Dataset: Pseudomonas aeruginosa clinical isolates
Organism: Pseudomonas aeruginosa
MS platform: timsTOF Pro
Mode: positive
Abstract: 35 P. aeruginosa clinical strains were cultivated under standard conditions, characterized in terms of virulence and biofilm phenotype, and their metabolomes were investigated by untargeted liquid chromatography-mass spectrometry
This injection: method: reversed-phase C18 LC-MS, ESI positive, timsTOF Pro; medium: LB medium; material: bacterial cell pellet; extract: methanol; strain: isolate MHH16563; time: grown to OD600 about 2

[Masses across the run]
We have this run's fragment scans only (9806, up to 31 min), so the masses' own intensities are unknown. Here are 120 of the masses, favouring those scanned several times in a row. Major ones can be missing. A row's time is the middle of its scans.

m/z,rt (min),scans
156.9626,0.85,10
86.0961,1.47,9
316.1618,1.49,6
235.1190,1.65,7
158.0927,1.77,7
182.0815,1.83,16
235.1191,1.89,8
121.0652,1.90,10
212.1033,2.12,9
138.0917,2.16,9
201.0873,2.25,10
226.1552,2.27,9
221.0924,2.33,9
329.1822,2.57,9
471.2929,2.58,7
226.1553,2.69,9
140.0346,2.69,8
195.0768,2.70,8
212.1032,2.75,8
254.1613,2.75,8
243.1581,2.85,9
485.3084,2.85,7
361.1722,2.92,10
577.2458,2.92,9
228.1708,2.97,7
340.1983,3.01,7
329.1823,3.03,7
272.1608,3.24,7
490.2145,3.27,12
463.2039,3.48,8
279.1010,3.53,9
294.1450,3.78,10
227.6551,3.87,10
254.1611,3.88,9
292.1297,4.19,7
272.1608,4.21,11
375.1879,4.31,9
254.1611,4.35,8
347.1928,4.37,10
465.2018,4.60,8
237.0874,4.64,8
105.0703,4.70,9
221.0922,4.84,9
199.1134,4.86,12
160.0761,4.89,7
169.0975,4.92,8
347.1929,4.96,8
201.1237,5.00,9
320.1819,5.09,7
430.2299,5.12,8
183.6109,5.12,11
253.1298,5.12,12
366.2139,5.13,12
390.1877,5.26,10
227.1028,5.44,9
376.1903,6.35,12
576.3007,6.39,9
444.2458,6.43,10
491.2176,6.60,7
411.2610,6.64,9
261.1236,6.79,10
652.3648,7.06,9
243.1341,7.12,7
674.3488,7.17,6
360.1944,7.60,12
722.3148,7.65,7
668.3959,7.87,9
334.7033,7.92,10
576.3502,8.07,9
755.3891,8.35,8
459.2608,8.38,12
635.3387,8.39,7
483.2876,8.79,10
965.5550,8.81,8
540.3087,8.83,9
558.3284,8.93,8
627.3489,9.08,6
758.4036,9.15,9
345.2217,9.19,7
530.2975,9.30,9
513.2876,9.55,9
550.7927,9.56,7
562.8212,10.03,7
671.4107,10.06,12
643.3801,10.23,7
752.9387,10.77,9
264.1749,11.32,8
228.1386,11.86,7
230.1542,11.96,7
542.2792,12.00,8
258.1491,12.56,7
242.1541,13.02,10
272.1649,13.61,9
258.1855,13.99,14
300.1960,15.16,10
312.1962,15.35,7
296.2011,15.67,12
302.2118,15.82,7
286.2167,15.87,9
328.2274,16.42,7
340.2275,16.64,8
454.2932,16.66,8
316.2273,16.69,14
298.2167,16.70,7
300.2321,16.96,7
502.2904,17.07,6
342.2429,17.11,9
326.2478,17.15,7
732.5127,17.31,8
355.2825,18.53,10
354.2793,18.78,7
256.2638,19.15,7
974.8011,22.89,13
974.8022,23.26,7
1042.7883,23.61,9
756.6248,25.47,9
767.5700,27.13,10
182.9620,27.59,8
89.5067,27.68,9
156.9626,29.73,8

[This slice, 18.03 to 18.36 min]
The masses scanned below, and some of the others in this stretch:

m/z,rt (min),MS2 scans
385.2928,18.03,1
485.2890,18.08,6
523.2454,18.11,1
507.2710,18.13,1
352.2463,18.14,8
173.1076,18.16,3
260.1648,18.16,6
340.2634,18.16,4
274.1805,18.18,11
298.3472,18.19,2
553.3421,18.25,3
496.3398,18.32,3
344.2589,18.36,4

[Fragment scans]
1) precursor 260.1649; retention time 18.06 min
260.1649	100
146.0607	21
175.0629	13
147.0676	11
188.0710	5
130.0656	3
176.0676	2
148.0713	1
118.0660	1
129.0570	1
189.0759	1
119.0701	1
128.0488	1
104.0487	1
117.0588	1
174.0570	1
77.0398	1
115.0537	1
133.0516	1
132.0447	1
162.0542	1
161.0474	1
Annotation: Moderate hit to 2-heptyl-3-hydroxy-4(1H)-Quinolone, CCCCCCCc1[nH]c2ccccc2c(=O)c1O; C16H21NO2 as [M+H]+. The formula is firmer than the structure. Compound class: Organoheterocyclic compounds / Quinolines and derivatives.
Assigned peaks:
104.0487: C7H6N+
118.0660: C8H8N+
130.0656: C9H8N+
146.0607: C9H8NO+
147.0676: C9H9NO+•
175.0629: C10H9NO2+•
188.0710: C11H10NO2+
260.1649: C16H22NO2+ precursor

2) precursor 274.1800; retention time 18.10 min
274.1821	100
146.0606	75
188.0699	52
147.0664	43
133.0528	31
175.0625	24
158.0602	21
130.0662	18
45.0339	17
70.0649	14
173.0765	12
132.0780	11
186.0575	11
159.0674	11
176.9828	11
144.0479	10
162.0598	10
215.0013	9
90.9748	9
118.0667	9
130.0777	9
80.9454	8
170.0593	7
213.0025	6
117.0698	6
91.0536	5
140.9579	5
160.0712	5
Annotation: Ion C17H24NO2+, likely [M+H]+ of C17H23NO2; structure open. (p = 0.92).
Assigned peaks:
45.0339: C2H5O+
70.0649: C4H8N+
91.0536: C7H7+
117.0698: C9H9+
130.0662: C9H8N+
130.0777: C10H10+•
133.0528: C8H7NO+•
146.0606: C9H8NO+
158.0602: C10H8NO+
159.0674: C10H9NO+•
175.0625: C10H9NO2+•
274.1821: C17H24NO2+ precursor
Candidates for C17H23NO2 [M+H]+, with the chance of each:
3-hydroxy-2-octyl-1H-quinolin-4-one, CCCCCCCCc1nc2ccccc2c(O)c1O (in silico), p=0.08
2-heptyl-1-methoxy-4(1H)-quinolinone, CCCCCCCc1cc(=O)c2ccccc2n1OC, p=0.04
none of these, p=0.88

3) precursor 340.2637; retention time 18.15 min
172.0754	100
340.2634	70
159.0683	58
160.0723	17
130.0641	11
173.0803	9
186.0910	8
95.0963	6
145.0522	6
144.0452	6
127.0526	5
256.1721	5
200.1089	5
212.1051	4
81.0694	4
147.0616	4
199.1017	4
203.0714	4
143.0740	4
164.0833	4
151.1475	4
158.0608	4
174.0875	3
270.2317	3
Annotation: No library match. Candidate ion formulas, none certain: C23H34NO+, score 0.81. Top candidate: [M+H]+ of C23H33NO. Assuming C23H34NO+: fragments: 186.0910 C12H12NO+, 172.0754 C11H10NO+, 144.0452 C9H6NO+, 81.0694 C6H9+.

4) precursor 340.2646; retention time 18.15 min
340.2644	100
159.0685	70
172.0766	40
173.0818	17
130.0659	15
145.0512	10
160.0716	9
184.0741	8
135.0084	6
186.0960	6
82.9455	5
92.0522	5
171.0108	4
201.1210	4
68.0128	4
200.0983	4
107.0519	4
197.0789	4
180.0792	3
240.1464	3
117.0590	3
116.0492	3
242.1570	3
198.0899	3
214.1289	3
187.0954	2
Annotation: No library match. Candidate ion formulas, none certain: C23H34NO+, score 0.42. By mass alone: 130.0659 C9H8N+, 68.0128 C3H2NO+. Often a marker: 130.0659 (indole methylene); isomers are possible.

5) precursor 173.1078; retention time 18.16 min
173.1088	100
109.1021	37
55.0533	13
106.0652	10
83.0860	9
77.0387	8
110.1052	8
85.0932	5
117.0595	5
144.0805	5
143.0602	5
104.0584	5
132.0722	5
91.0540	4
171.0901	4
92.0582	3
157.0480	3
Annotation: Tentative composition C11H13N2+. A better scan would help confirm this.

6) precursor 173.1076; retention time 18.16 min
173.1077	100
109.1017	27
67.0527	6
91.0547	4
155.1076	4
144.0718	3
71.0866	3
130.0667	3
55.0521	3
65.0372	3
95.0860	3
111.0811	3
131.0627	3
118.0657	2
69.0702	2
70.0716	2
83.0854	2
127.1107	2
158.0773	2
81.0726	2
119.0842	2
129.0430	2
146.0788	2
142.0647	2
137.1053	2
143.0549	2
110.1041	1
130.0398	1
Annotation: The ion is C11H13N2+. A better scan would help confirm this.

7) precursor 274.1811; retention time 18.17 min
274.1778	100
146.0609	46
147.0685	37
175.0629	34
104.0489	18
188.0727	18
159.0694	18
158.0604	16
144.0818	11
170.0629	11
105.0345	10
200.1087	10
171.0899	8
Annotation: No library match. Candidate ion formulas, none certain: C17H24NO2+, score 0.51. Top candidate: [M+H]+ of C17H23NO2. Assuming C17H24NO2+: assigned ions: 158.0604 C10H8NO+, 146.0609 C9H8NO+, 144.0818 C10H10N+, 105.0345 C7H5O+, 104.0489 C7H6N+.

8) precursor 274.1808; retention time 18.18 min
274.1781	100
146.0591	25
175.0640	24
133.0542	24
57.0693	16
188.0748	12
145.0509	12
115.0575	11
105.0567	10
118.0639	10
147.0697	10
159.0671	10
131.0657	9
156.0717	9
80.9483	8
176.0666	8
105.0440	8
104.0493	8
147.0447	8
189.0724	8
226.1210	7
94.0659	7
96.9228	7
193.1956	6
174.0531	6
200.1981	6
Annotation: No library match. No formula scored well. By mass alone: 104.0493 C7H6N+, 94.0659 C6H8N+, 57.0693 C4H9+.

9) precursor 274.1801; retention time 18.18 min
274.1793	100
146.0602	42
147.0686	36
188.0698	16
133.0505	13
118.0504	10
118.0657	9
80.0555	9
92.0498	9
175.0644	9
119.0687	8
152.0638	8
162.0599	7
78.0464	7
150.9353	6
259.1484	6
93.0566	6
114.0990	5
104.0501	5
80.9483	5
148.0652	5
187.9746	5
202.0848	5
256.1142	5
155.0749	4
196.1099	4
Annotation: Ion C17H24NO2+, likely [M+H]+ of C17H23NO2; structure open.

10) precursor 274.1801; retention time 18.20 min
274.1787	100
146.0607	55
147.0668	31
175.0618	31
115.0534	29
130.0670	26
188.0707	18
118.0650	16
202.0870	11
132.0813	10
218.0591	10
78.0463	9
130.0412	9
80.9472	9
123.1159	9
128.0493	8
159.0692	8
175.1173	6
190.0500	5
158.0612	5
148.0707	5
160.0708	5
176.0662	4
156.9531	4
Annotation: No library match. No formula scored well. By mass alone: 132.0813 C9H10N+, 128.0493 C9H6N+, 118.0650 C8H8N+.

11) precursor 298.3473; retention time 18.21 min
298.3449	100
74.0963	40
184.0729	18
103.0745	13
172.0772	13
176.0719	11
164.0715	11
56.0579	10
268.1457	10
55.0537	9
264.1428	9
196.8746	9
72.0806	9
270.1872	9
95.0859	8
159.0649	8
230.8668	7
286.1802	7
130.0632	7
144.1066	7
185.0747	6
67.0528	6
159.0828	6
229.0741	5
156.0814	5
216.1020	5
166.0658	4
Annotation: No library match. No formula scored well. By mass alone: 95.0859 C7H11+, 74.0963 C4H12N+, 72.0806 C4H10N+, 55.0537 C4H7+.

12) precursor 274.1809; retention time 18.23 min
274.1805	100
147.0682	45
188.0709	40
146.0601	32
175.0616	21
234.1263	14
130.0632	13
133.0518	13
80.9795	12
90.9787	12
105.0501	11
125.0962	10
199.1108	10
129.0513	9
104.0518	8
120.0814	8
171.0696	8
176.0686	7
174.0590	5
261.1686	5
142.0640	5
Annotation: Ion C17H24NO2+, likely [M+H]+ of C17H23NO2; structure open. (p = 0.88).
Assigned peaks:
120.0814: C8H10N+
125.0962: C8H13O+
133.0518: C8H7NO+•
146.0601: C9H8NO+
147.0682: C9H9NO+•
188.0709: C11H10NO2+
274.1805: C17H24NO2+ precursor

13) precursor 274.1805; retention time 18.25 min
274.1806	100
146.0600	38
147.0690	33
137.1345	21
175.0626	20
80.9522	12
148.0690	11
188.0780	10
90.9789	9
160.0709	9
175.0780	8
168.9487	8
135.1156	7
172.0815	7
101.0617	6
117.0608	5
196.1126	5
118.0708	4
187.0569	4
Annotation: Ion C17H24NO2+, likely [M+H]+ of C17H23NO2; structure open.

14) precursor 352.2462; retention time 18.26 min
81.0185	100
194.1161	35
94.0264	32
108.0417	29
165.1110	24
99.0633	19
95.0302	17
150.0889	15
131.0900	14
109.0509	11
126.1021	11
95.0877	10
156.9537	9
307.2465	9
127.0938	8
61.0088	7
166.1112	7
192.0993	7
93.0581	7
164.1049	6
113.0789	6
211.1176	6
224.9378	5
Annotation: Ion C18H35NNaO4+, likely [M+Na]+ of C18H35NO4; structure open. A better scan would help confirm this. (p = 0.71).
Assigned peaks:
94.0264: C3H5NNaO+
108.0417: C4H7NNaO+
150.0889: C7H13NNaO+
164.1049: C8H15NNaO+
192.0993: C9H15NNaO2+
194.1161: C9H17NNaO2+
Candidates for C18H35NO4 [M+Na]+, with the chance of each:
CCCCCCCCC1OOC(CCCCCCCC(N)=O)O1 (in silico), p=0.11
none of these, p=0.89

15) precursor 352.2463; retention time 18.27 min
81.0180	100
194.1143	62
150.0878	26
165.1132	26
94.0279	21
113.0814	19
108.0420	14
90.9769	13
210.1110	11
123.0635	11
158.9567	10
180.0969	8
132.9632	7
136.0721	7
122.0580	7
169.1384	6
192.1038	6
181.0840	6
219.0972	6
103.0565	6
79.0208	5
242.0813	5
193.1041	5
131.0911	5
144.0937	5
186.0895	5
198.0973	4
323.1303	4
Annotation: Tentative composition C18H35NNaO4+. A better scan would help confirm this.

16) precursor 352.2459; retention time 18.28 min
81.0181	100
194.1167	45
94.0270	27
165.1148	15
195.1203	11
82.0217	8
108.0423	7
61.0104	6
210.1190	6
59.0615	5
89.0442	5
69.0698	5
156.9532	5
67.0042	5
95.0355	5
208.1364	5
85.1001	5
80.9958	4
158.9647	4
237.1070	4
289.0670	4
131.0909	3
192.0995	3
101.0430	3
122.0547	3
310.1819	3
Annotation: Ion C18H35NNaO4+, likely [M+Na]+ of C18H35NO4; structure open. A better scan would help confirm this. (p = 0.71).
Assigned peaks:
69.0698: C5H9+
80.9958: C2H2NaO2+
94.0270: C3H5NNaO+
108.0423: C4H7NNaO+
165.1148: C10H15NO+•
Candidates for C18H35NO4 [M+Na]+, with the chance of each:
CCCCCCCCC1OOC(CCCCCCCC(N)=O)O1 (in silico), p=0.11
none of these, p=0.89

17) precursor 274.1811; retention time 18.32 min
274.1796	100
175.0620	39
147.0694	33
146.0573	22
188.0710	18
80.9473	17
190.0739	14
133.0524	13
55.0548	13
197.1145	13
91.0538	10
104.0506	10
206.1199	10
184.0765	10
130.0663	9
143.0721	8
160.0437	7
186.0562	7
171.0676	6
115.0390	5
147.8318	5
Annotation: The ion is C17H24NO2+. A better scan would help confirm this.

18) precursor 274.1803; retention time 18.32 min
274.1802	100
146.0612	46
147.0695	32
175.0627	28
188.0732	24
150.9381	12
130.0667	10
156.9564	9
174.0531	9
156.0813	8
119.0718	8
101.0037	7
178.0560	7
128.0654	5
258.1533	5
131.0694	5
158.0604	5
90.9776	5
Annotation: Ion C17H24NO2+, likely [M+H]+ of C17H23NO2; structure open.

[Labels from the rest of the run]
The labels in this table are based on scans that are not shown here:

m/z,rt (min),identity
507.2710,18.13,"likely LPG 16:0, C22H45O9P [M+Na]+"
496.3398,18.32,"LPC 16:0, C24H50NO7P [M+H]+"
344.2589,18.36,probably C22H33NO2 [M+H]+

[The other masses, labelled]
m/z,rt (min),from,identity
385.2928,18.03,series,"probably an ethoxylated polymer, one of a series with steps of C2H4O"
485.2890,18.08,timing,probably [M+H]+ of the molecule that gives 507.2710 (likely LPG 16:0)
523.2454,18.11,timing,probably [M+K]+ of the molecule that gives 507.2710 (likely LPG 16:0)
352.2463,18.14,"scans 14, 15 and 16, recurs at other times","probably C18H35NO4 [M+Na]+ (perhaps background, or a peak's tail)"
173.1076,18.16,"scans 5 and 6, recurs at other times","tentatively C11H13N2+ (perhaps background, or a peak's tail)"
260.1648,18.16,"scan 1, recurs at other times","tentatively 2-heptyl-3-hydroxy-4(1H)-Quinolone or an isomer, C16H21NO2 [M+H]+ (perhaps background, or a peak's tail)"
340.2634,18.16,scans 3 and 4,unlabelled
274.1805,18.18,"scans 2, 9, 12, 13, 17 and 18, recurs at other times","probably C17H23NO2 [M+H]+ (perhaps background, or a peak's tail)"
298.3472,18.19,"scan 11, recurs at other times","unlabelled (perhaps background, or a peak's tail)"
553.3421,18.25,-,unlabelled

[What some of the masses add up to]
- At 18.13 min, 3 masses probably come from one molecule, likely LPG 16:0 (C22H45O9P): 507.2710 [M+Na]+, 485.2890 [M+H]+ and 523.2454 [M+K]+.